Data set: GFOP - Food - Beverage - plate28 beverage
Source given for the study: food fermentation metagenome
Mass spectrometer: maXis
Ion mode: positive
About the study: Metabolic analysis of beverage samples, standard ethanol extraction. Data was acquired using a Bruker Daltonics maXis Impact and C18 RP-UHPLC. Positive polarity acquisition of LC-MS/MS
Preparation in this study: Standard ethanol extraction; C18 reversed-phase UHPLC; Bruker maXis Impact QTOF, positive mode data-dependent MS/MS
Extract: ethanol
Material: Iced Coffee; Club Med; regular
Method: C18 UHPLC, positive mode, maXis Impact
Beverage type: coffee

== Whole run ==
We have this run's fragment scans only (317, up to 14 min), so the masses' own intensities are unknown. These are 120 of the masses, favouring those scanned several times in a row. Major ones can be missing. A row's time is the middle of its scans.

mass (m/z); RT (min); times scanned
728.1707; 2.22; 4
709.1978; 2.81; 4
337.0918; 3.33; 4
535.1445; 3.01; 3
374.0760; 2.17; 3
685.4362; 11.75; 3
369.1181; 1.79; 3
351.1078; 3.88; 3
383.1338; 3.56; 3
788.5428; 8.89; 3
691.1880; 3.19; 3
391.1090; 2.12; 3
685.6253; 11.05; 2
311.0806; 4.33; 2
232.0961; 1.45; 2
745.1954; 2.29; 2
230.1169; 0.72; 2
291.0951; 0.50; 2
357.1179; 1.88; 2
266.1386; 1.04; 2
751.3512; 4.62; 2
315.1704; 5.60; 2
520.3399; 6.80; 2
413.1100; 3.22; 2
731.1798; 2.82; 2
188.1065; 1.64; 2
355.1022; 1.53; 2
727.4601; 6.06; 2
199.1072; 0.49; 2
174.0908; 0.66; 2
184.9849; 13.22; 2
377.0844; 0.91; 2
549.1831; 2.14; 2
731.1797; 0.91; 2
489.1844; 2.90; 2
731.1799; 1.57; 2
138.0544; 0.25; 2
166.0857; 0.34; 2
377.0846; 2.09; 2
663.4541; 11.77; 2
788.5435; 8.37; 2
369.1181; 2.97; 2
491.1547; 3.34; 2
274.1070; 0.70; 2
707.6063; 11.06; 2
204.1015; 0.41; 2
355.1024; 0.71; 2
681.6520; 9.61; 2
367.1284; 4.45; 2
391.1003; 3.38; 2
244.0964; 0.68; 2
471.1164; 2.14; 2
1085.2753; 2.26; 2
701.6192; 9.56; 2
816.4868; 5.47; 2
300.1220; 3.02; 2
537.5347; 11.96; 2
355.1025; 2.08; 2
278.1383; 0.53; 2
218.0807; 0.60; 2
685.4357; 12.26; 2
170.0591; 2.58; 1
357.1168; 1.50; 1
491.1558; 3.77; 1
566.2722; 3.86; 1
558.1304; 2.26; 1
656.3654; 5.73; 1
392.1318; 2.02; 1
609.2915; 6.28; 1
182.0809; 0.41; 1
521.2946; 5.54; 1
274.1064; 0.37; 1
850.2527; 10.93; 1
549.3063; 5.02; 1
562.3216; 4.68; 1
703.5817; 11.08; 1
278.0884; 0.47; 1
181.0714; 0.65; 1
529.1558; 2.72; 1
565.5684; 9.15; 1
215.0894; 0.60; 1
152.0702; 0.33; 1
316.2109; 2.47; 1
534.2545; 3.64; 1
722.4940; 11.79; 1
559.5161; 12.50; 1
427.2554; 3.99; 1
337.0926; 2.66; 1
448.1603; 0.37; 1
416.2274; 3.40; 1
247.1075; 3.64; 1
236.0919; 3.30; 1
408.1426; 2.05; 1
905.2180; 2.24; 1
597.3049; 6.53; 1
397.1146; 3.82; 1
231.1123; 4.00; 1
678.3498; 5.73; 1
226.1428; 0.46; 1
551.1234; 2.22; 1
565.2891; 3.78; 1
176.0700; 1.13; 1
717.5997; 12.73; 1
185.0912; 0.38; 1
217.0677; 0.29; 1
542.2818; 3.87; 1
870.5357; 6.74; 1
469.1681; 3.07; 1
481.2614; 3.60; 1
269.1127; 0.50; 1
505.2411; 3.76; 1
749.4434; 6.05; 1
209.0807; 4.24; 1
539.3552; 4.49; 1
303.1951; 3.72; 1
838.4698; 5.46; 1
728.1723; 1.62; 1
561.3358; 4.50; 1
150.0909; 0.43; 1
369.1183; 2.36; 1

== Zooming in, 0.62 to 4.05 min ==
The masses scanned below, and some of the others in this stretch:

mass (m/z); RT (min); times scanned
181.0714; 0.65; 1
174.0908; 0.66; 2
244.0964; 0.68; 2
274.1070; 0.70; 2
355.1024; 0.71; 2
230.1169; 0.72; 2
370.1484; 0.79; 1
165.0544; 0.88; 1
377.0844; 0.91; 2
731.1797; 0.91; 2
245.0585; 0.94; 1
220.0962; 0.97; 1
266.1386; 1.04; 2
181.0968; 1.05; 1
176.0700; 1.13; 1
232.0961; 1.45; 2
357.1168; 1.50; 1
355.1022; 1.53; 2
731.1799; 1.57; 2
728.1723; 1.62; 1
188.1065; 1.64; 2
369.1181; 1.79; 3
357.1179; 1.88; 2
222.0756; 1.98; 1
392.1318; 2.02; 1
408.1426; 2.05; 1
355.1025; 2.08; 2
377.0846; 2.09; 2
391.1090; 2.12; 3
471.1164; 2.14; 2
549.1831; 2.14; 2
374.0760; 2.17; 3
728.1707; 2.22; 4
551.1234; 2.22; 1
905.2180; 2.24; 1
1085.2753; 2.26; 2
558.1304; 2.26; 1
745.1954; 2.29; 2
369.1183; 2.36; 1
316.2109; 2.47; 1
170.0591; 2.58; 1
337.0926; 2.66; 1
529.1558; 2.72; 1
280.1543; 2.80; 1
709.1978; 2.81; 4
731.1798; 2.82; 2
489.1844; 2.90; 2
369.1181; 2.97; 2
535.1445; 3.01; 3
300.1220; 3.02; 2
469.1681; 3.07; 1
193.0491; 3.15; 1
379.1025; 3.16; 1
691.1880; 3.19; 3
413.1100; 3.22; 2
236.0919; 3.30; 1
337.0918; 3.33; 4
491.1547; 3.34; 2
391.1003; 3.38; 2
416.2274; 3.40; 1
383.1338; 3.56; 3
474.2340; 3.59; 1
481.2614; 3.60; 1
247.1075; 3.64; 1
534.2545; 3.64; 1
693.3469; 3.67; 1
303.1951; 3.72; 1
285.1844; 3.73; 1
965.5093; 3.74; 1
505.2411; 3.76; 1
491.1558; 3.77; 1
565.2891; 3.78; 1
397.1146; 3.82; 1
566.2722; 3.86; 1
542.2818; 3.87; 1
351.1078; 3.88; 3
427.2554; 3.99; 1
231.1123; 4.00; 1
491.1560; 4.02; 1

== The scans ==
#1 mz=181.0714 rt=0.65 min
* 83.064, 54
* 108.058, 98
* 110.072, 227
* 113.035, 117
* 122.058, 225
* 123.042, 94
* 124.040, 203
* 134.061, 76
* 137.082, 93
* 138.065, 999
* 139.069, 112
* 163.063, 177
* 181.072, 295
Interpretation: Formula C7H8N4O2, ion [M+H]+. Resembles Theobromine (Cn1cnc2c1c(=O)[nH]c(=O)n2C) but not peak for peak; possibly an isomer. Compound class: Organoheterocyclic compounds / Imidazopyrimidines.
Peaks:
  m/z 110.072 C5H8N3+ (loss of C2HNO2)
  m/z 113.035 C4H5N2O2+ (loss of C3H4N2)
  m/z 122.058 C5H6N4+•
  m/z 137.082 C6H9N4+ (loss of CO2)
  m/z 138.065 C6H8N3O+ (loss of HNCO)
  m/z 181.072 precursor

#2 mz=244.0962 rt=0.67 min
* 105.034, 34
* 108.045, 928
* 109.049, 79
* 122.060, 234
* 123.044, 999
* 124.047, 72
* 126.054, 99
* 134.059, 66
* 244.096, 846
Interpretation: C14H14NO3+; most likely C14H13NO3 as [M+H]+. No structure assigned. Estimated probability 0.82.
Peaks:
  m/z 108.045 C6H6NO+ (loss of C8H8O2)
  m/z 122.060 C7H8NO+ (loss of C7H6O2)
  m/z 123.044 C7H7O2+ (loss of C7H7NO)
  m/z 126.054 C6H8NO2+ (loss of C8H6O)
  m/z 134.059 C8H8NO+ (loss of C6H6O2)
  m/z 244.096 precursor

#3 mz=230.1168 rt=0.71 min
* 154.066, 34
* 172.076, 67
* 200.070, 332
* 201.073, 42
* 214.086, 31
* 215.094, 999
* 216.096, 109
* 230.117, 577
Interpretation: C14H16NO2+; most likely C14H15NO2 as [M+H]+. No structure assigned. Estimated probability 0.98.
Peaks:
  m/z 172.076 C11H10NO+ (loss of C3H6O)
  m/z 200.070 C12H10NO2+ (loss of C2H6)
  m/z 215.094 C13H13NO2+•
  m/z 230.117 precursor

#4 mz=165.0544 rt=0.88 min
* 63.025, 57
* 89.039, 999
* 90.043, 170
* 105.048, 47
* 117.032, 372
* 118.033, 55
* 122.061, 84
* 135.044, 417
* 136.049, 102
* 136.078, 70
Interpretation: Ion formula C9H9O3+; adduct and structure open. Estimated probability 0.97.
Peaks:
  m/z 89.039 C7H5+ (loss of C2H4O3)
  m/z 117.032 C8H5O+ (loss of CH4O2)
  m/z 135.044 C8H7O2+ (loss of CH2O)

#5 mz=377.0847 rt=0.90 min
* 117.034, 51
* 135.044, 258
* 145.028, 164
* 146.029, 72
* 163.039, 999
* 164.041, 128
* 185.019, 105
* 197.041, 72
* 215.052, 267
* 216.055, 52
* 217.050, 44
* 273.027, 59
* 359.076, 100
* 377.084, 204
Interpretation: C16H18O9, [M+Na]+: Chlorogenic Acid or an isomer (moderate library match). O=C(C=Cc1ccc(O)c(O)c1)OC1CC(O)(C(=O)O)CC(O)C1O The spectrum does not separate it from Cryptochlorogenic acid (O=C(C=Cc1ccc(O)c(O)c1)OC1C(O)CC(O)(C(=O)O)CC1O). Compound class: Organic oxygen compounds > Organooxygen compounds.
Peaks:
  m/z 117.034 C8H5O+
  m/z 135.044 C8H7O2+
  m/z 145.028 C9H5O2+
  m/z 163.039 C9H7O3+
  m/z 185.019 C9H6NaO3+ (loss of C7H12O6)
  m/z 197.041 C7H10NaO5+ (loss of C9H8O4)
  m/z 215.052 C7H12NaO6+ (loss of C9H6O3)
  m/z 377.084 precursor

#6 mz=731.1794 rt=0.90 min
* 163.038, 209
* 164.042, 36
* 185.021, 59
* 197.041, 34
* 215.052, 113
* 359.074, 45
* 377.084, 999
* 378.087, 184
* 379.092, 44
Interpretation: Comes out with scan 5, and together they fit one molecule, C16H18O9, as [M+Na]+ there and [2M+Na]+ here. So this ion is probably C32H36NaO18+.
Peaks:
  m/z 163.038 C9H7O3+
  m/z 185.021 C9H6NaO3+
  m/z 215.052 C7H12NaO6+

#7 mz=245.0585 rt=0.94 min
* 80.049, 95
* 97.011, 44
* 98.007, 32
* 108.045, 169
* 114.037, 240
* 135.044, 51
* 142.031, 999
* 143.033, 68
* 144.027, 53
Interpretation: C9H13N2O4S+; most likely C9H12N2O4S as [M+H]+. No structure assigned. Estimated probability 0.98. Likely class: Carboxylic acids and derivatives.
Peaks:
  m/z 80.049 C5H6N+ (loss of C4H7NO4S)
  m/z 97.011 C5H5S+ (loss of C4H8N2O4)
  m/z 108.045 C6H6NO+ (loss of C3H7NO3S)
  m/z 114.037 C5H8NS+ (loss of C4H5NO4)
  m/z 135.044 C8H7O2+ (loss of CH6N2O2S)
  m/z 142.031 C6H8NOS+ (loss of C3H5NO3)
Candidates for C9H12N2O4S [M+H]+, with the chance of each:
  O=C(O)CNC(=O)C1CSC2CCC(=O)N21 (in silico): 10%
  O=C(O)CNC(=O)C12CCC(=O)N1CCS2 (in silico): 5%
  none of these: 85%

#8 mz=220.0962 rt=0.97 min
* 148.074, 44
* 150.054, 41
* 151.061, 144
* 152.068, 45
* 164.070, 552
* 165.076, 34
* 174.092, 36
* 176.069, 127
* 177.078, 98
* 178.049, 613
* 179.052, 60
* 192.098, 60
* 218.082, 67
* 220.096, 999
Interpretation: Ion formula C12H14NO3+; adduct and structure open. Estimated probability 1.00.
Peaks:
  m/z 148.074 C9H10NO+ (loss of C3H4O2)
  m/z 150.054 C8H8NO2+ (loss of C4H6O)
  m/z 164.070 C9H10NO2+ (loss of C3H4O)
  m/z 176.069 C10H10NO2+ (loss of C2H4O)
  m/z 177.078 C10H11NO2+•
  m/z 178.049 C9H8NO3+ (loss of C3H6)
  m/z 220.096 precursor

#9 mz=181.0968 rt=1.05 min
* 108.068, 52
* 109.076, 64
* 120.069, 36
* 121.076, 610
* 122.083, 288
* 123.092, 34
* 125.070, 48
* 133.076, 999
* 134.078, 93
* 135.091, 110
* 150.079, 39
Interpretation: Ion formula C9H13N2O2+; adduct and structure open. Estimated probability 1.00.
Peaks:
  m/z 109.076 C6H9N2+ (loss of C3H4O2)
  m/z 121.076 C7H9N2+ (loss of C2H4O2)
  m/z 122.083 C7H10N2+•
  m/z 125.070 C6H9N2O+ (loss of C3H4O)
  m/z 133.076 C8H9N2+ (loss of CH4O2)
  m/z 135.091 C8H11N2+ (loss of CH2O2)

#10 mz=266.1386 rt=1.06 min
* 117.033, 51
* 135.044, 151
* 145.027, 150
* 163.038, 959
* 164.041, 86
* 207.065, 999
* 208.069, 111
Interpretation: Level 2: Caffeoylcholine | C14H20NO4 | [M]+ | C[N+](C)(C)CCOC(=O)C=Cc1ccc(O)c(O)c1.
Peaks:
  m/z 117.033 C8H5O+ (loss of C6H15NO3)
  m/z 135.044 C8H7O2+ (*C=Cc1ccc(O)c(O)c1)
  m/z 145.027 C9H5O2+
  m/z 163.038 C9H7O3+ caffeoyl acylium
  m/z 207.065 C11H11O4+ (*CCOC(=O)C=Cc1ccc(O)c(O)c1)

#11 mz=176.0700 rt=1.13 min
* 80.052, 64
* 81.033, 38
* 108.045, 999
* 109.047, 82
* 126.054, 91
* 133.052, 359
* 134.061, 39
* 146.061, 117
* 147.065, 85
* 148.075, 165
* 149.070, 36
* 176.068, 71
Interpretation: C10H10NO2+; most likely C10H9NO2 as [M+H]+. No structure assigned. Estimated probability 0.97.
Peaks:
  m/z 108.045 C6H6NO+ (loss of C4H4O)
  m/z 126.054 C6H8NO2+ (loss of C4H2)
  m/z 133.052 C8H7NO+•
  m/z 148.075 C9H10NO+ (loss of CO)
Candidates for C10H9NO2 [M+H]+, with the chance of each:
  Oc1ccc(Cc2ccco2)nc1 (in silico): 17%
  none of these: 83%

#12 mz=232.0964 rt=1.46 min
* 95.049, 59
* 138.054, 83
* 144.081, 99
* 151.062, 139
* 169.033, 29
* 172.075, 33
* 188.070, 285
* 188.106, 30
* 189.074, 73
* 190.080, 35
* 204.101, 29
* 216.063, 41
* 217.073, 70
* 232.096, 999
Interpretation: Ion formula C13H14NO3+; adduct and structure open. Estimated probability 0.99.
Peaks:
  m/z 95.049 C6H7O+ (loss of C7H7NO2)
  m/z 138.054 C7H8NO2+ (loss of C6H6O)
  m/z 144.081 C10H10N+ (loss of C3H4O3)
  m/z 151.062 C8H9NO2+•
  m/z 172.075 C11H10NO+ (loss of C2H4O2)
  m/z 188.070 C11H10NO2+ (loss of C2H4O)
  m/z 188.106 C12H14NO+ (loss of CO2)
  m/z 204.101 C12H14NO2+ (loss of CO)
  m/z 217.073 C12H11NO3+•
  m/z 232.096 precursor

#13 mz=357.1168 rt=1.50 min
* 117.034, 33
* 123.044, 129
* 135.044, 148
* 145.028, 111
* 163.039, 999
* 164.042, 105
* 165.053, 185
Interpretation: C16H21O9+; most likely C16H20O9 as [M+H]+. No structure assigned. Estimated probability 0.99.
Peaks:
  m/z 123.044 C7H7O2+
  m/z 135.044 C8H7O2+
  m/z 145.028 C9H5O2+
  m/z 163.039 C9H7O3+ (loss of C7H14O6)

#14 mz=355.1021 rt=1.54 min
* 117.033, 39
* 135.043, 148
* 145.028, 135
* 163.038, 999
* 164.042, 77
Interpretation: C16H18O9, seen as [M+H]+. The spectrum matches Chlorogenic Acid, OC1C(O)CC(O)(C(=O)O)CC1OC(=O)C=Cc1ccc(O)c(O)c1 (MSI level 2). Alternative with the same formula: Cryptochlorogenic acid (O=C(C=Cc1ccc(O)c(O)c1)OC1C(O)CC(O)(C(=O)O)CC1O). Class: Organooxygen compounds.
Peaks:
  m/z 117.033 C8H5O+
  m/z 135.043 C8H7O2+
  m/z 145.028 C9H5O2+
  m/z 163.038 C9H7O3+ (loss of C7H12O6)

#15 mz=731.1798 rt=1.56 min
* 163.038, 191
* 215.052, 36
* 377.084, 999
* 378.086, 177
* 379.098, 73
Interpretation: Appears at about the same time as scan 14, and together they fit one molecule, C16H18O9, as [M+H]+ there and [2M+Na]+ here. So this ion is probably C32H36NaO18+.
Peaks:
  m/z 163.038 C9H7O3+
  m/z 379.098 C16H20NaO9+

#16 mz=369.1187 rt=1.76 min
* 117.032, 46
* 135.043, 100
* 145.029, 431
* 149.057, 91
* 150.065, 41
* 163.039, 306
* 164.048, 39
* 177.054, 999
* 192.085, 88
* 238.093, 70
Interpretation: 3-O-Feruloylquinic acid, COc1cc(C=CC(=O)OC2CC(O)(C(=O)O)CC(O)C2O)ccc1O or a close isomer (C17H20O9, [M+H]+). Estimated probability 0.96. Likely class: Organooxygen compounds.
Peaks:
  m/z 117.032 C8H5O+
  m/z 145.029 C9H5O2+
  m/z 163.039 C9H7O3+
  m/z 177.054 C10H9O3+ (loss of C7H12O6)
Candidates for C17H20O9 [M+H]+, with the chance of each:
  3-O-Feruloylquinic acid, COc1cc(C=CC(=O)OC2CC(O)(C(=O)O)CC(O)C2O)ccc1O: 41%
  COc1ccc(C=CC(=O)OC2CC(O)(C(=O)O)CC(O)C2O)cc1O: 8%
  4-Feruloylquinic acid, COc1cc(C=CC(=O)OC2C(O)CC(O)(C(=O)O)CC2O)ccc1O: 4%
  none of these: 47%

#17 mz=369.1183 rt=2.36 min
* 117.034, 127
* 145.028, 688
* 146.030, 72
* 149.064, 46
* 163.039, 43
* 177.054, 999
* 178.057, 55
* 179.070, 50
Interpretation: 3-O-Feruloylquinic acid, COc1cc(C=CC(=O)OC2CC(O)(C(=O)O)CC(O)C2O)ccc1O or a close isomer (C17H20O9, [M+H]+). Estimated probability 0.96. Likely class: Organooxygen compounds.
Peaks:
  m/z 117.034 C8H5O+
  m/z 145.028 C9H5O2+
  m/z 163.039 C9H7O3+
  m/z 177.054 C10H9O3+ (loss of C7H12O6)
  m/z 179.070 C10H11O3+ (loss of C7H10O6)
Candidates for C17H20O9 [M+H]+, with the chance of each:
  3-O-Feruloylquinic acid, COc1cc(C=CC(=O)OC2CC(O)(C(=O)O)CC(O)C2O)ccc1O: 34%
  COc1ccc(C=CC(=O)OC2CC(O)(C(=O)O)CC(O)C2O)cc1O: 8%
  4-Feruloylquinic acid, COc1cc(C=CC(=O)OC2C(O)CC(O)(C(=O)O)CC2O)ccc1O: 4%
  none of these: 54%

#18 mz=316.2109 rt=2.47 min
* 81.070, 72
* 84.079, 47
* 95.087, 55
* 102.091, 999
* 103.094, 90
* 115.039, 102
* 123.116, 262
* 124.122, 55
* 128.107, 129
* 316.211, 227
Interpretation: C16H30NO5+; most likely C16H29NO5 as [M+H]+. No structure assigned. Estimated probability 0.91. Likely class: Fatty Acyls.
Peaks:
  m/z 81.070 C6H9+
  m/z 102.091 C5H12NO+
  m/z 115.039 C5H7O3+
  m/z 123.116 C9H15+ (loss of C7H15NO5)
  m/z 128.107 C7H14NO+ (loss of C9H16O4)
  m/z 316.211 precursor
Candidates for C16H29NO5 [M+H]+, with the chance of each:
  COC(=O)CCC(=O)OCCN1C(C)(C)CC(O)CC1(C)C: 11%
  CC1(C)CC(OC(=O)CCCC(=O)O)CC(C)(C)N1CCO (in silico): 3%
  COC(=O)CCC(=O)OC1CC(C)(C)N(CCO)C(C)(C)C1 (in silico): 3%
  none of these: 83%

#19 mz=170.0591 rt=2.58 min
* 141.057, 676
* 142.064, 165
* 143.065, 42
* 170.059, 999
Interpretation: Ion formula C11H8NO+; adduct and structure open. Estimated probability 0.99.
Peaks:
  m/z 141.057 C10H7N+•
  m/z 142.064 C10H8N+ (loss of CO)
  m/z 170.059 precursor

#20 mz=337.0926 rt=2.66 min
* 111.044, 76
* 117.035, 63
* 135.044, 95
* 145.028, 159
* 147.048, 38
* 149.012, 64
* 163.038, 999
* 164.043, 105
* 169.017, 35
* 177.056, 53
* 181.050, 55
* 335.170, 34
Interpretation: Ion formula C16H17O8+; adduct and structure open. Estimated probability 1.00. Likely class: Cinnamic acids and derivatives.
Peaks:
  m/z 111.044 C6H7O2+
  m/z 135.044 C8H7O2+
  m/z 145.028 C9H5O2+ (loss of C7H12O6)
  m/z 163.038 C9H7O3+ (loss of C7H10O5)
  m/z 181.050 C9H9O4+ (loss of C7H8O4)

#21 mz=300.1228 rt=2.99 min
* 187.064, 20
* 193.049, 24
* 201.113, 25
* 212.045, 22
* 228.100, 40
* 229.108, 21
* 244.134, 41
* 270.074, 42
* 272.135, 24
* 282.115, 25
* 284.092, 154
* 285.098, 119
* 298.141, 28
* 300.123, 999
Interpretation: C17H18NO4+; most likely C17H17NO4 as [M+H]+. No structure assigned. Estimated probability 0.93.
Peaks:
  m/z 193.049 C10H9O4+ (loss of C7H9N)
  m/z 201.113 C13H15NO+•
  m/z 212.045 C13H8O3+•
  m/z 229.108 C14H15NO2+•
  m/z 244.134 C15H18NO2+ (loss of C2O2)
  m/z 270.074 C15H12NO4+ (loss of C2H6)
  m/z 284.092 C16H14NO4+ (loss of CH4)
  m/z 285.098 C16H15NO4+•
  m/z 300.123 precursor
Candidates for C17H17NO4 [M+H]+, with the chance of each:
  Cc1c(-c2cc3cc(N(C)C)ccc3o2)oc(=O)c(C)c1O: 29%
  Cereolactam, Cc1cc(O)c2c3c(c(O)c4c(c13)OC(C)C4(C)C)NC2=O: 7%
  CCNc1ccc2oc(-c3oc(=O)c(C)c(O)c3C)cc2c1: 3%
  none of these: 61%

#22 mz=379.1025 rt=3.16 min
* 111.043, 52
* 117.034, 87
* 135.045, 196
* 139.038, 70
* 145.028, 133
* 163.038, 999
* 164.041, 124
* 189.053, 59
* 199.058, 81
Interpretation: Ion formula C18H19O9+; adduct and structure open. Estimated probability 0.99.
Peaks:
  m/z 111.043 C6H7O2+
  m/z 117.034 C8H5O+
  m/z 139.038 C7H7O3+
  m/z 145.028 C9H5O2+
  m/z 163.038 C9H7O3+
  m/z 199.058 C9H11O5+ (loss of C9H8O4)
Candidates for C18H20O10 [M+H-H2O]+, with the chance of each:
  CC(=O)OC1C(O)CC(O)(C(=O)O)CC1OC(=O)C=Cc1ccc(O)c(O)c1: 14%
  CC(=O)OC1CC(O)(C(=O)O)CC(OC(=O)C=Cc2ccc(O)c(O)c2)C1O: 11%
  none of these: 75%

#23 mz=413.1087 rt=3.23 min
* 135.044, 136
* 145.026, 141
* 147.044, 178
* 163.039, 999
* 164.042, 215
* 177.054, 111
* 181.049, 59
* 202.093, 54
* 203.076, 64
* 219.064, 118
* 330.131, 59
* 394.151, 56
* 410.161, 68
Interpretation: C18H21O11+; most likely C18H20O11 as [M+H]+. No structure assigned. Estimated probability 0.92.
Peaks:
  m/z 135.044 C8H7O2+
  m/z 147.044 C9H7O2+
  m/z 163.039 C9H7O3+
  m/z 177.054 C10H9O3+
  m/z 181.049 C9H9O4+
  m/z 219.064 C12H11O4+ (loss of C6H10O7)

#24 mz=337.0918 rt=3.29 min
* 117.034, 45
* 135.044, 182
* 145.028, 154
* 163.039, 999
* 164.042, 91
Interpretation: C16H17O8+; most likely C16H16O8 as [M+H]+. No structure assigned. Estimated probability 0.81. Likely class: Cinnamic acids and derivatives.
Peaks:
  m/z 117.034 C8H5O+
  m/z 135.044 C8H7O2+
  m/z 145.028 C9H5O2+ (loss of C7H12O6)
  m/z 163.039 C9H7O3+ (loss of C7H10O5)
Candidates for C16H16O8 [M+H]+, with the chance of each:
  Dactylifric acid, O=C(C=Cc1ccc(O)c(O)c1)OC1C=C(C(=O)O)CC(O)C1O: 14%
  3-Caffeoylquinic acid lactone, O=C(C=Cc1ccc(O)c(O)c1)OC1CC2(O)CC(OC2=O)C1O: 9%
  4-o-caffeoylshikimic acid, O=C(C=Cc1ccc(O)c(O)c1)OC1C(O)C=C(C(=O)O)CC1O: 7%
  O=C(C=Cc1ccc(O)c(O)c1)OC12CC(O)C(O)C(C1)OC2=O: 5%
  none of these: 65%

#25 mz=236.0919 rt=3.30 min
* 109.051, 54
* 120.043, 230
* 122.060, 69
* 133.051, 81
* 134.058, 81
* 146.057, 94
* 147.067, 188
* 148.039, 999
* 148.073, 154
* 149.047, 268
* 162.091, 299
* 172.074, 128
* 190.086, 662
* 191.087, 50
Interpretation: C12H14NO4+; most likely C12H13NO4 as [M+H]+. No structure assigned. Estimated probability 0.98.
Peaks:
  m/z 120.043 C7H6NO+ (loss of C5H8O3)
  m/z 122.060 C7H8NO+ (loss of C5H6O3)
  m/z 147.067 C9H9NO+•
  m/z 148.039 C8H6NO2+ (loss of C4H8O2)
  m/z 149.047 C8H7NO2+•
  m/z 162.091 C10H12NO+ (loss of C2H2O3)
  m/z 172.074 C11H10NO+ (loss of CH2O2 + H2O)
  m/z 190.086 C11H12NO2+ (loss of CH2O2)

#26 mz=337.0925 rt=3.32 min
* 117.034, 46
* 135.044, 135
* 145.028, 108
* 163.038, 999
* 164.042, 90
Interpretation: C16H17O8+; most likely C16H16O8 as [M+H]+. No structure assigned. Estimated probability 0.81. Likely class: Cinnamic acids and derivatives.
Peaks:
  m/z 135.044 C8H7O2+
  m/z 145.028 C9H5O2+ (loss of C7H12O6)
  m/z 163.038 C9H7O3+ (loss of C7H10O5)
Candidates for C16H16O8 [M+H]+, with the chance of each:
  Dactylifric acid, O=C(C=Cc1ccc(O)c(O)c1)OC1C=C(C(=O)O)CC(O)C1O: 14%
  3-Caffeoylquinic acid lactone, O=C(C=Cc1ccc(O)c(O)c1)OC1CC2(O)CC(OC2=O)C1O: 9%
  4-o-caffeoylshikimic acid, O=C(C=Cc1ccc(O)c(O)c1)OC1C(O)C=C(C(=O)O)CC1O: 7%
  O=C(C=Cc1ccc(O)c(O)c1)OC12CC(O)C(O)C(C1)OC2=O: 5%
  none of these: 65%

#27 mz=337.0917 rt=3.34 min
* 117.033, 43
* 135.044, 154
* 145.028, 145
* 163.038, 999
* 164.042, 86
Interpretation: C16H17O8+; most likely C16H16O8 as [M+H]+. No structure assigned. Estimated probability 0.81. Likely class: Cinnamic acids and derivatives.
Peaks:
  m/z 117.033 C8H5O+
  m/z 135.044 C8H7O2+
  m/z 145.028 C9H5O2+ (loss of C7H12O6)
  m/z 163.038 C9H7O3+ (loss of C7H10O5)
Candidates for C16H16O8 [M+H]+, with the chance of each:
  Dactylifric acid, O=C(C=Cc1ccc(O)c(O)c1)OC1C=C(C(=O)O)CC(O)C1O: 14%
  3-Caffeoylquinic acid lactone, O=C(C=Cc1ccc(O)c(O)c1)OC1CC2(O)CC(OC2=O)C1O: 9%
  4-o-caffeoylshikimic acid, O=C(C=Cc1ccc(O)c(O)c1)OC1C(O)C=C(C(=O)O)CC1O: 7%
  O=C(C=Cc1ccc(O)c(O)c1)OC12CC(O)C(O)C(C1)OC2=O: 5%
  none of these: 65%

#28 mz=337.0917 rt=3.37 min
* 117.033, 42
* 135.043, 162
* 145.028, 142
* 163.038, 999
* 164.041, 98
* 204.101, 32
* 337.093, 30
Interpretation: C16H17O8+; most likely C16H16O8 as [M+H]+. No structure assigned. Estimated probability 0.81. Likely class: Cinnamic acids and derivatives.
Peaks:
  m/z 117.033 C8H5O+
  m/z 135.043 C8H7O2+
  m/z 145.028 C9H5O2+ (loss of C7H12O6)
  m/z 163.038 C9H7O3+ (loss of C7H10O5)
  m/z 337.093 precursor
Candidates for C16H16O8 [M+H]+, with the chance of each:
  Dactylifric acid, O=C(C=Cc1ccc(O)c(O)c1)OC1C=C(C(=O)O)CC(O)C1O: 14%
  3-Caffeoylquinic acid lactone, O=C(C=Cc1ccc(O)c(O)c1)OC1CC2(O)CC(OC2=O)C1O: 9%
  4-o-caffeoylshikimic acid, O=C(C=Cc1ccc(O)c(O)c1)OC1C(O)C=C(C(=O)O)CC1O: 7%
  O=C(C=Cc1ccc(O)c(O)c1)OC12CC(O)C(O)C(C1)OC2=O: 5%
  none of these: 65%

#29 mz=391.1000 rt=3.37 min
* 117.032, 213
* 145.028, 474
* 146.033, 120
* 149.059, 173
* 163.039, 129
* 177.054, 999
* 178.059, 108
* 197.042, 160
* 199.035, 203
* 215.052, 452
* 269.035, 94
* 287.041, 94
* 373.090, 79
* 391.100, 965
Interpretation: Formula C17H20O9, ion [M+Na]+. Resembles 3-O-Feruloylquinic acid (c1(C=CC(=O)OC2CC(O)(C(=O)O)CC(O)C2O)ccc(O)c(OC)c1) but not peak for peak; possibly an isomer. The isomer Methyl chlorogenate (COC(=O)C1(O)CC(O)C(O)C(OC(=O)C=Cc2ccc(O)c(O)c2)C1) fits about as well. Belongs to Organooxygen compounds.
Peaks:
  m/z 117.032 C8H5O+
  m/z 145.028 C9H5O2+
  m/z 149.059 C9H9O2+
  m/z 177.054 C10H9O3+
  m/z 197.042 C7H10NaO5+ (loss of C10H10O4)
  m/z 199.035 C10H8NaO3+ (loss of C7H12O6)
  m/z 215.052 C7H12NaO6+ (loss of C10H8O3)
  m/z 373.090 C17H18NaO8+ (loss of H2O)
  m/z 391.100 precursor

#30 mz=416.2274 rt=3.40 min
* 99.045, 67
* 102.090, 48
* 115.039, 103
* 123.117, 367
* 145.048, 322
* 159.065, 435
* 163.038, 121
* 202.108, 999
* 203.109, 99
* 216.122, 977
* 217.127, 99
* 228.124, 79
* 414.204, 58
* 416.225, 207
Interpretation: C20H34NO8+; most likely C20H33NO8 as [M+H]+. No structure assigned. Estimated probability 0.97.
Peaks:
  m/z 102.090 C5H12NO+
  m/z 115.039 C5H7O3+
  m/z 123.117 C9H15+
  m/z 159.065 C7H11O4+
  m/z 163.038 C9H7O3+
  m/z 202.108 C9H16NO4+
  m/z 216.122 C10H18NO4+
  m/z 228.124 C11H18NO4+ (loss of C9H16O4)
  m/z 416.225 precursor
Candidates for C20H33NO8 [M+H]+, with the chance of each:
  COC(=O)CCC(=O)OCCN1C(C)(C)CC(OC(=O)CCC(=O)O)CC1(C)C (in silico): 17%
  none of these: 83%

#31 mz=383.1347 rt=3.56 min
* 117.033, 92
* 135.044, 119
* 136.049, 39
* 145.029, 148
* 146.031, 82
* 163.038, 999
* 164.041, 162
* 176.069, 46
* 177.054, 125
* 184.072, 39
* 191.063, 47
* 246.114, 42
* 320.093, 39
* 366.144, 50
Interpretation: C18H23O9+; most likely C18H22O9 as [M+H]+. No structure assigned. Estimated probability 0.93.
Peaks:
  m/z 117.033 C8H5O+
  m/z 135.044 C8H7O2+
  m/z 145.029 C9H5O2+
  m/z 163.038 C9H7O3+
  m/z 177.054 C10H9O3+
Candidates for C18H22O9 [M+H]+, with the chance of each:
  Ethyl chlorogenate, CCOC(=O)C1(O)CC(O)C(O)C(OC(=O)C=Cc2ccc(O)c(O)c2)C1: 44%
  Ethyl 4-O-caffeoylquinate, CCOC(=O)C1(O)CC(O)C(OC(=O)C=Cc2ccc(O)c(O)c2)C(O)C1: 6%
  COC(=O)C1(O)CC(O)C(OC(=O)C=Cc2ccc(O)c(OC)c2)C(O)C1: 3%
  none of these: 47%

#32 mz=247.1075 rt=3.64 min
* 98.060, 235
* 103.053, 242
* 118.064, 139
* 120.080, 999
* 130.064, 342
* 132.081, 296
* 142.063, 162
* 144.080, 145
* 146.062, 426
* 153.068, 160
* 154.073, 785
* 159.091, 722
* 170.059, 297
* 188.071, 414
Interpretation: Best structure, with high confidence: N-Acetyltryptophan, CC(=O)NC(Cc1c[nH]c2ccccc12)C(=O)O (C13H14N2O3, [M+H]+). Estimated probability 0.95. Likely class: Carboxylic acids and derivatives.
Peaks:
  m/z 98.060 C5H8NO+ (loss of C8H7NO2)
  m/z 103.053 C8H7+ (loss of C5H8N2O3)
  m/z 120.080 C8H10N+ (loss of C5H5NO3)
  m/z 130.064 C9H8N+ indolylmethyl (quinolinium)
  m/z 132.081 C9H10N+ (*Cc1c[nH]c2ccccc12)
  m/z 144.080 C10H10N+ (loss of C3H5NO3)
  m/z 154.073 C7H10N2O2+•
  m/z 159.091 C10H11N2+ tryptophan immonium
  m/z 170.059 C11H8NO+ (loss of C2H7NO2)
  m/z 188.071 C11H10NO2+ (*C(Cc1c[nH]c2ccccc12)C(=O)O)
Candidates for C13H14N2O3 [M+H]+, with the chance of each:
  N-Acetyltryptophan, CC(=O)NC(Cc1c[nH]c2ccccc12)C(=O)O: 95%
  none of these: 5%

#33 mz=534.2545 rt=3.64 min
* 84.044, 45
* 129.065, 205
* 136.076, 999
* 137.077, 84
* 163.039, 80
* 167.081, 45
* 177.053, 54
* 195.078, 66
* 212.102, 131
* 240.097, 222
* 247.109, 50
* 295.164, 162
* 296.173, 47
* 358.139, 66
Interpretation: C25H36N5O8+; most likely C25H35N5O8 as [M+H]+. No structure assigned. Estimated probability 0.94. Likely class: Polypeptides.
Peaks:
  m/z 84.044 C4H6NO+
  m/z 129.065 C5H9N2O2+
  m/z 136.076 C8H10NO+
  m/z 163.039 C9H7O3+
  m/z 167.081 C8H11N2O2+
  m/z 212.102 C9H14N3O3+
  m/z 240.097 C10H14N3O4+
  m/z 247.109 C13H15N2O3+
  m/z 295.164 C15H23N2O4+
  m/z 296.173 C18H22N3O+
  m/z 358.139 C18H20N3O5+ (loss of C7H16N2O3)
Candidates for C25H35N5O8 [M+H]+, with the chance of each:
  CC(C)CC(NC(=O)C(Cc1ccc(O)cc1)NC(=O)C(CCC(N)=O)NC(=O)C1CCC(=O)N1)C(=O)O (in silico): 8%
  CCC(C)C(NC(=O)C(Cc1ccc(O)cc1)NC(=O)C(CCC(N)=O)NC(=O)C1CCC(=O)N1)C(=O)O (in silico): 4%
  none of these: 88%

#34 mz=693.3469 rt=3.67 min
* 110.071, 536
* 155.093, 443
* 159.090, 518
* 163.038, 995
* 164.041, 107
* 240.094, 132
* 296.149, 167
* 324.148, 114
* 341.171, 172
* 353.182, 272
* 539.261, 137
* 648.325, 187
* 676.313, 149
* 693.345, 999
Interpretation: C33H45N10O7+; most likely C33H44N10O7 as [M+H]+. No structure assigned. Estimated probability 0.97. Likely class: Polypeptides.
Peaks:
  m/z 110.071 C5H8N3+
  m/z 155.093 C6H11N4O+
  m/z 163.038 C9H7O3+
  m/z 324.148 C22H18N3+
  m/z 648.325 C32H42N9O6+ (loss of CH3NO)
  m/z 693.345 precursor

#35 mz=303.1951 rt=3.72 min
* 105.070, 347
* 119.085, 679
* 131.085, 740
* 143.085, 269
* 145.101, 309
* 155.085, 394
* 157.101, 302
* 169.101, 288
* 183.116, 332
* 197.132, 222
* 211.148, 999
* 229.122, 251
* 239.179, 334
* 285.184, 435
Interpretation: Ion formula C19H27O3+; adduct and structure open. Estimated probability 0.95.
Peaks:
  m/z 105.070 C8H9+ (loss of C11H18O3)
  m/z 119.085 C9H11+ (loss of C10H16O3)
  m/z 131.085 C10H11+ (loss of C9H16O3)
  m/z 143.085 C11H11+ (loss of C8H16O3)
  m/z 145.101 C11H13+ (loss of C8H14O3)
  m/z 155.085 C12H11+ (loss of C7H16O3)
  m/z 157.101 C12H13+ (loss of C7H14O3)
  m/z 169.101 C13H13+ (loss of C6H14O3)
  m/z 183.116 C14H15+ (loss of C5H12O3)
  m/z 197.132 C15H17+ (loss of C4H10O3)
  m/z 211.148 C16H19+ (loss of C3H8O3)
  m/z 229.122 C15H17O2+ (loss of C4H10O)
  m/z 239.179 C18H23+ (loss of CH2O2 + H2O)
  m/z 285.184 C19H25O2+ (loss of H2O)

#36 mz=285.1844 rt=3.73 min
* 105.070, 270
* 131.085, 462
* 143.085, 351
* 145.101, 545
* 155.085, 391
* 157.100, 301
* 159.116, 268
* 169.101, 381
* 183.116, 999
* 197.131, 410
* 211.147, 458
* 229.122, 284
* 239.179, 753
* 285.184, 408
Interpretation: Ion formula C19H25O2+; adduct and structure open. Estimated probability 0.99.
Peaks:
  m/z 105.070 C8H9+ (loss of C11H16O2)
  m/z 131.085 C10H11+ (loss of C9H14O2)
  m/z 143.085 C11H11+ (loss of C8H14O2)
  m/z 145.101 C11H13+ (loss of C8H12O2)
  m/z 155.085 C12H11+ (loss of C7H14O2)
  m/z 157.100 C12H13+ (loss of C7H12O2)
  m/z 159.116 C12H15+ (loss of C7H10O2)
  m/z 169.101 C13H13+ (loss of C6H12O2)
  m/z 183.116 C14H15+ (loss of C5H10O2)
  m/z 197.131 C15H17+ (loss of C4H8O2)
  m/z 211.147 C16H19+ (loss of C3H6O2)
  m/z 229.122 C15H17O2+ (loss of C4H8)
  m/z 239.179 C18H23+ (loss of CH2O2)
  m/z 285.184 precursor

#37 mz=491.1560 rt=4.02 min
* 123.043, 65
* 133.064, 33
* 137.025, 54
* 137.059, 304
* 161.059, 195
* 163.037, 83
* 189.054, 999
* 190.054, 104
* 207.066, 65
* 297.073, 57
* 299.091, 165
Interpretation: Ion formula probably C24H27O11+. Estimated probability 0.58.
Peaks:
  m/z 123.043 C7H7O2+
  m/z 137.059 C8H9O2+
  m/z 161.059 C10H9O2+
  m/z 189.054 C11H9O3+
  m/z 207.066 C11H11O4+
  m/z 299.091 C17H15O5+ (loss of C7H12O6)

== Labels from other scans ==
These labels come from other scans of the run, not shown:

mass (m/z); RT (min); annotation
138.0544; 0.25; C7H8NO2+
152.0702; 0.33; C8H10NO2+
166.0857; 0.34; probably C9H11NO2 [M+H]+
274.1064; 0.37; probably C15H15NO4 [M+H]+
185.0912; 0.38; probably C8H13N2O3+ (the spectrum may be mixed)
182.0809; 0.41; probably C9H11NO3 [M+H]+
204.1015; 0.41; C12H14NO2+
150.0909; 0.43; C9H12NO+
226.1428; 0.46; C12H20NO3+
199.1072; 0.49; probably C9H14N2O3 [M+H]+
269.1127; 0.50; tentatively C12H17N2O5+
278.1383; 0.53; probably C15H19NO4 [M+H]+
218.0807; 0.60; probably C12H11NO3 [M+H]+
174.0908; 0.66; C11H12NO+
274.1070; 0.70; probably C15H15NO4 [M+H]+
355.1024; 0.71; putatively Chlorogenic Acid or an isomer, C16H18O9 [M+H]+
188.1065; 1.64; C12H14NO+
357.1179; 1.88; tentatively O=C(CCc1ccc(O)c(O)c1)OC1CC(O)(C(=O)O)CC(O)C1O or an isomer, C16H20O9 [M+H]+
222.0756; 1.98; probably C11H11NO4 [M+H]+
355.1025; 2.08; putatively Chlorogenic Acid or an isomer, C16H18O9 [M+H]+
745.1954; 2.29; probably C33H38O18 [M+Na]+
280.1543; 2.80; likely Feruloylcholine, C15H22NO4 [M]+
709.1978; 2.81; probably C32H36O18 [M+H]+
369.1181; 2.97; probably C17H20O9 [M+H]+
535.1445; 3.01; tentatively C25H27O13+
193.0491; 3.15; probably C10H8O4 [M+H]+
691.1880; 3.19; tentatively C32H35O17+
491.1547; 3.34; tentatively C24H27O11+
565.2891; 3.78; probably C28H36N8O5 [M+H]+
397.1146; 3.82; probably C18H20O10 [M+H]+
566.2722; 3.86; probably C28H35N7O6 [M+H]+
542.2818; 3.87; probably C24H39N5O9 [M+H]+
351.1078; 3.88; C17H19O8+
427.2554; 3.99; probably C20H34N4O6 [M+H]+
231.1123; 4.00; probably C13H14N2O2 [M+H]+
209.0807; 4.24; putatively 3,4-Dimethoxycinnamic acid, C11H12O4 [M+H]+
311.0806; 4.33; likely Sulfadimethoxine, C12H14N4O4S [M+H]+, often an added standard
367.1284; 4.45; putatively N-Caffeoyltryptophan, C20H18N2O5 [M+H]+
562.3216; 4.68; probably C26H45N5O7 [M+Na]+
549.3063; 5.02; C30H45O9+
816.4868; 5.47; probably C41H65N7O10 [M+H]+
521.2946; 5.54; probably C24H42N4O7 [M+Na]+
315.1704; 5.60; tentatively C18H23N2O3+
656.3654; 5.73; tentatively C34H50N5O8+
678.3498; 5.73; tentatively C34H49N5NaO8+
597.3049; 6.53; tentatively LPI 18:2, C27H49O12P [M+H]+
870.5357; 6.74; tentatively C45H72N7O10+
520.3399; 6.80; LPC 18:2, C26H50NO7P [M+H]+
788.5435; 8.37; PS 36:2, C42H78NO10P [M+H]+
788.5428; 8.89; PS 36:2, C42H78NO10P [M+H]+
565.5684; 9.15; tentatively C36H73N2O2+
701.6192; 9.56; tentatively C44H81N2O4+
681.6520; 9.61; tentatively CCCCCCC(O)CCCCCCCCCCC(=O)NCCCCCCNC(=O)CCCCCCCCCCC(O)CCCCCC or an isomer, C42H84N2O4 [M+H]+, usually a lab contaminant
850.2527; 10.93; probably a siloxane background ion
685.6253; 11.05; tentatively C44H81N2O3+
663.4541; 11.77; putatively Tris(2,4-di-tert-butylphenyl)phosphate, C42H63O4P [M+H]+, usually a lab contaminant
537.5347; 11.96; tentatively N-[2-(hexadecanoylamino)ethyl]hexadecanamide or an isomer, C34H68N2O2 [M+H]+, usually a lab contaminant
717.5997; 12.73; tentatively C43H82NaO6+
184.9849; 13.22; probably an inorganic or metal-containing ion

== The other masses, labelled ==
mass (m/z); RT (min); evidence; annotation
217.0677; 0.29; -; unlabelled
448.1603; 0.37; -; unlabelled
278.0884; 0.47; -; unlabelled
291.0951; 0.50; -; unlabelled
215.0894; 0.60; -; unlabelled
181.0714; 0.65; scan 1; tentatively Theobromine or an isomer, C7H8N4O2 [M+H]+
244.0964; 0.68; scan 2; probably C14H13NO3 [M+H]+
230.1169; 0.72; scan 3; probably C14H15NO2 [M+H]+
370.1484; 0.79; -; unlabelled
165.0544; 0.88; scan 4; C9H9O3+
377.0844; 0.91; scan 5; tentatively Chlorogenic Acid or an isomer, C16H18O9 [M+Na]+
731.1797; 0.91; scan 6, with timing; probably [2M+Na]+ of the molecule that gives 377.0844 (tentatively Chlorogenic Acid or an isomer)
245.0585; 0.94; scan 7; probably C9H12N2O4S [M+H]+
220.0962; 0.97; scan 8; C12H14NO3+
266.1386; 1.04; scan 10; putatively Caffeoylcholine, C14H20NO4 [M]+
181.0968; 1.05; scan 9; C9H13N2O2+
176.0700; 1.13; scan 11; probably C10H9NO2 [M+H]+
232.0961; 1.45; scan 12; C13H14NO3+
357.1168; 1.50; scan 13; probably C16H20O9 [M+H]+
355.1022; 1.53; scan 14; putatively Chlorogenic Acid or an isomer, C16H18O9 [M+H]+
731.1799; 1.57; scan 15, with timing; probably [2M+Na]+ of the molecule that gives 355.1022 (putatively Chlorogenic Acid or an isomer)
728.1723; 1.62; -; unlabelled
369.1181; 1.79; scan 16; 3-O-Feruloylquinic acid or an isomer, C17H20O9 [M+H]+
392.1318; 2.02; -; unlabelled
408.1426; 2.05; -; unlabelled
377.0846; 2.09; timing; probably [M+Na]+ of the molecule that gives 355.1025 (putatively Chlorogenic Acid or an isomer)
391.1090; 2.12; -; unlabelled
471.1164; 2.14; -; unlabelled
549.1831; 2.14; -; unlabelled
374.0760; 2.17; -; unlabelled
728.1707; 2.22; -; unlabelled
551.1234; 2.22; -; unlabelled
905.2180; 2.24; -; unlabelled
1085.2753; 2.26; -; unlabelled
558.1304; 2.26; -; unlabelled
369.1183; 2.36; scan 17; 3-O-Feruloylquinic acid or an isomer, C17H20O9 [M+H]+
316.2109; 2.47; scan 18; probably C16H29NO5 [M+H]+
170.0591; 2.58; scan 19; C11H8NO+
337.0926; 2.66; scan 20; C16H17O8+
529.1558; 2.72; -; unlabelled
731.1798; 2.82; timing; probably [M+Na]+ of the molecule that gives 709.1978 (C32H36O18)
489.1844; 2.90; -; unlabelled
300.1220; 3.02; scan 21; probably C17H17NO4 [M+H]+
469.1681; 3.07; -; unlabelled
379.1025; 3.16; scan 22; C18H19O9+
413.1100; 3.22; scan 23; probably C18H20O11 [M+H]+
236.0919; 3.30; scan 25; probably C12H13NO4 [M+H]+
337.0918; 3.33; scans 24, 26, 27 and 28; probably C16H16O8 [M+H]+
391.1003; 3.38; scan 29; tentatively 3-O-Feruloylquinic acid or an isomer, C17H20O9 [M+Na]+
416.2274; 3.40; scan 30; probably C20H33NO8 [M+H]+
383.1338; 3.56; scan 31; probably C18H22O9 [M+H]+
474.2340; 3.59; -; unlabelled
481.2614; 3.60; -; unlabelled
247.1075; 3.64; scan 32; N-Acetyltryptophan, C13H14N2O3 [M+H]+
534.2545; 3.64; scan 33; probably C25H35N5O8 [M+H]+
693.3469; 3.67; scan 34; probably C33H44N10O7 [M+H]+
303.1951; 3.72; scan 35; C19H27O3+
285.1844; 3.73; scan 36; C19H25O2+
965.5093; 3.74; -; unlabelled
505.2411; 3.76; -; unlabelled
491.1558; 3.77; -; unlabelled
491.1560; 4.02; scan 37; tentatively C24H27O11+
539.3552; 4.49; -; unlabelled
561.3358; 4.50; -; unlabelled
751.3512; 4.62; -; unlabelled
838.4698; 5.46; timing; probably [M+Na]+ of the molecule that gives 816.4868 (C41H65N7O10)
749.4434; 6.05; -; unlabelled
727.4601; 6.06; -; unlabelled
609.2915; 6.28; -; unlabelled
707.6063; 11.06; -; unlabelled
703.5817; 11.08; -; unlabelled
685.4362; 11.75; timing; probably [M+Na]+ of the molecule that gives 663.4541 (putatively Tris(2,4-di-tert-butylphenyl)phosphate), usually a lab contaminant
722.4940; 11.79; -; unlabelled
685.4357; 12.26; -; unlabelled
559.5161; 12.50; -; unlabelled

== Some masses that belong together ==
- At 0.91 min, 2 masses probably come from one molecule, tentatively Chlorogenic Acid or an isomer (C16H18O9): 377.0844 [M+Na]+ and 731.1797 [2M+Na]+.
- At 1.53 min, 2 masses probably come from one molecule, putatively Chlorogenic Acid or an isomer (C16H18O9): 355.1022 [M+H]+ and 731.1799 [2M+Na]+.
- At 2.08 min, 2 masses probably come from one molecule, putatively Chlorogenic Acid or an isomer (C16H18O9): 355.1025 [M+H]+ and 377.0846 [M+Na]+.
- At 2.81 min, 2 masses probably come from one molecule, C32H36O18: 709.1978 [M+H]+ and 731.1798 [M+Na]+.
- At 5.47 min, 2 masses probably come from one molecule, C41H65N7O10: 816.4868 [M+H]+ and 838.4698 [M+Na]+.
- At 11.77 min, 2 masses probably come from one molecule, putatively Tris(2,4-di-tert-butylphenyl)phosphate (C42H63O4P), usually a lab contaminant: 663.4541 [M+H]+ and 685.4362 [M+Na]+.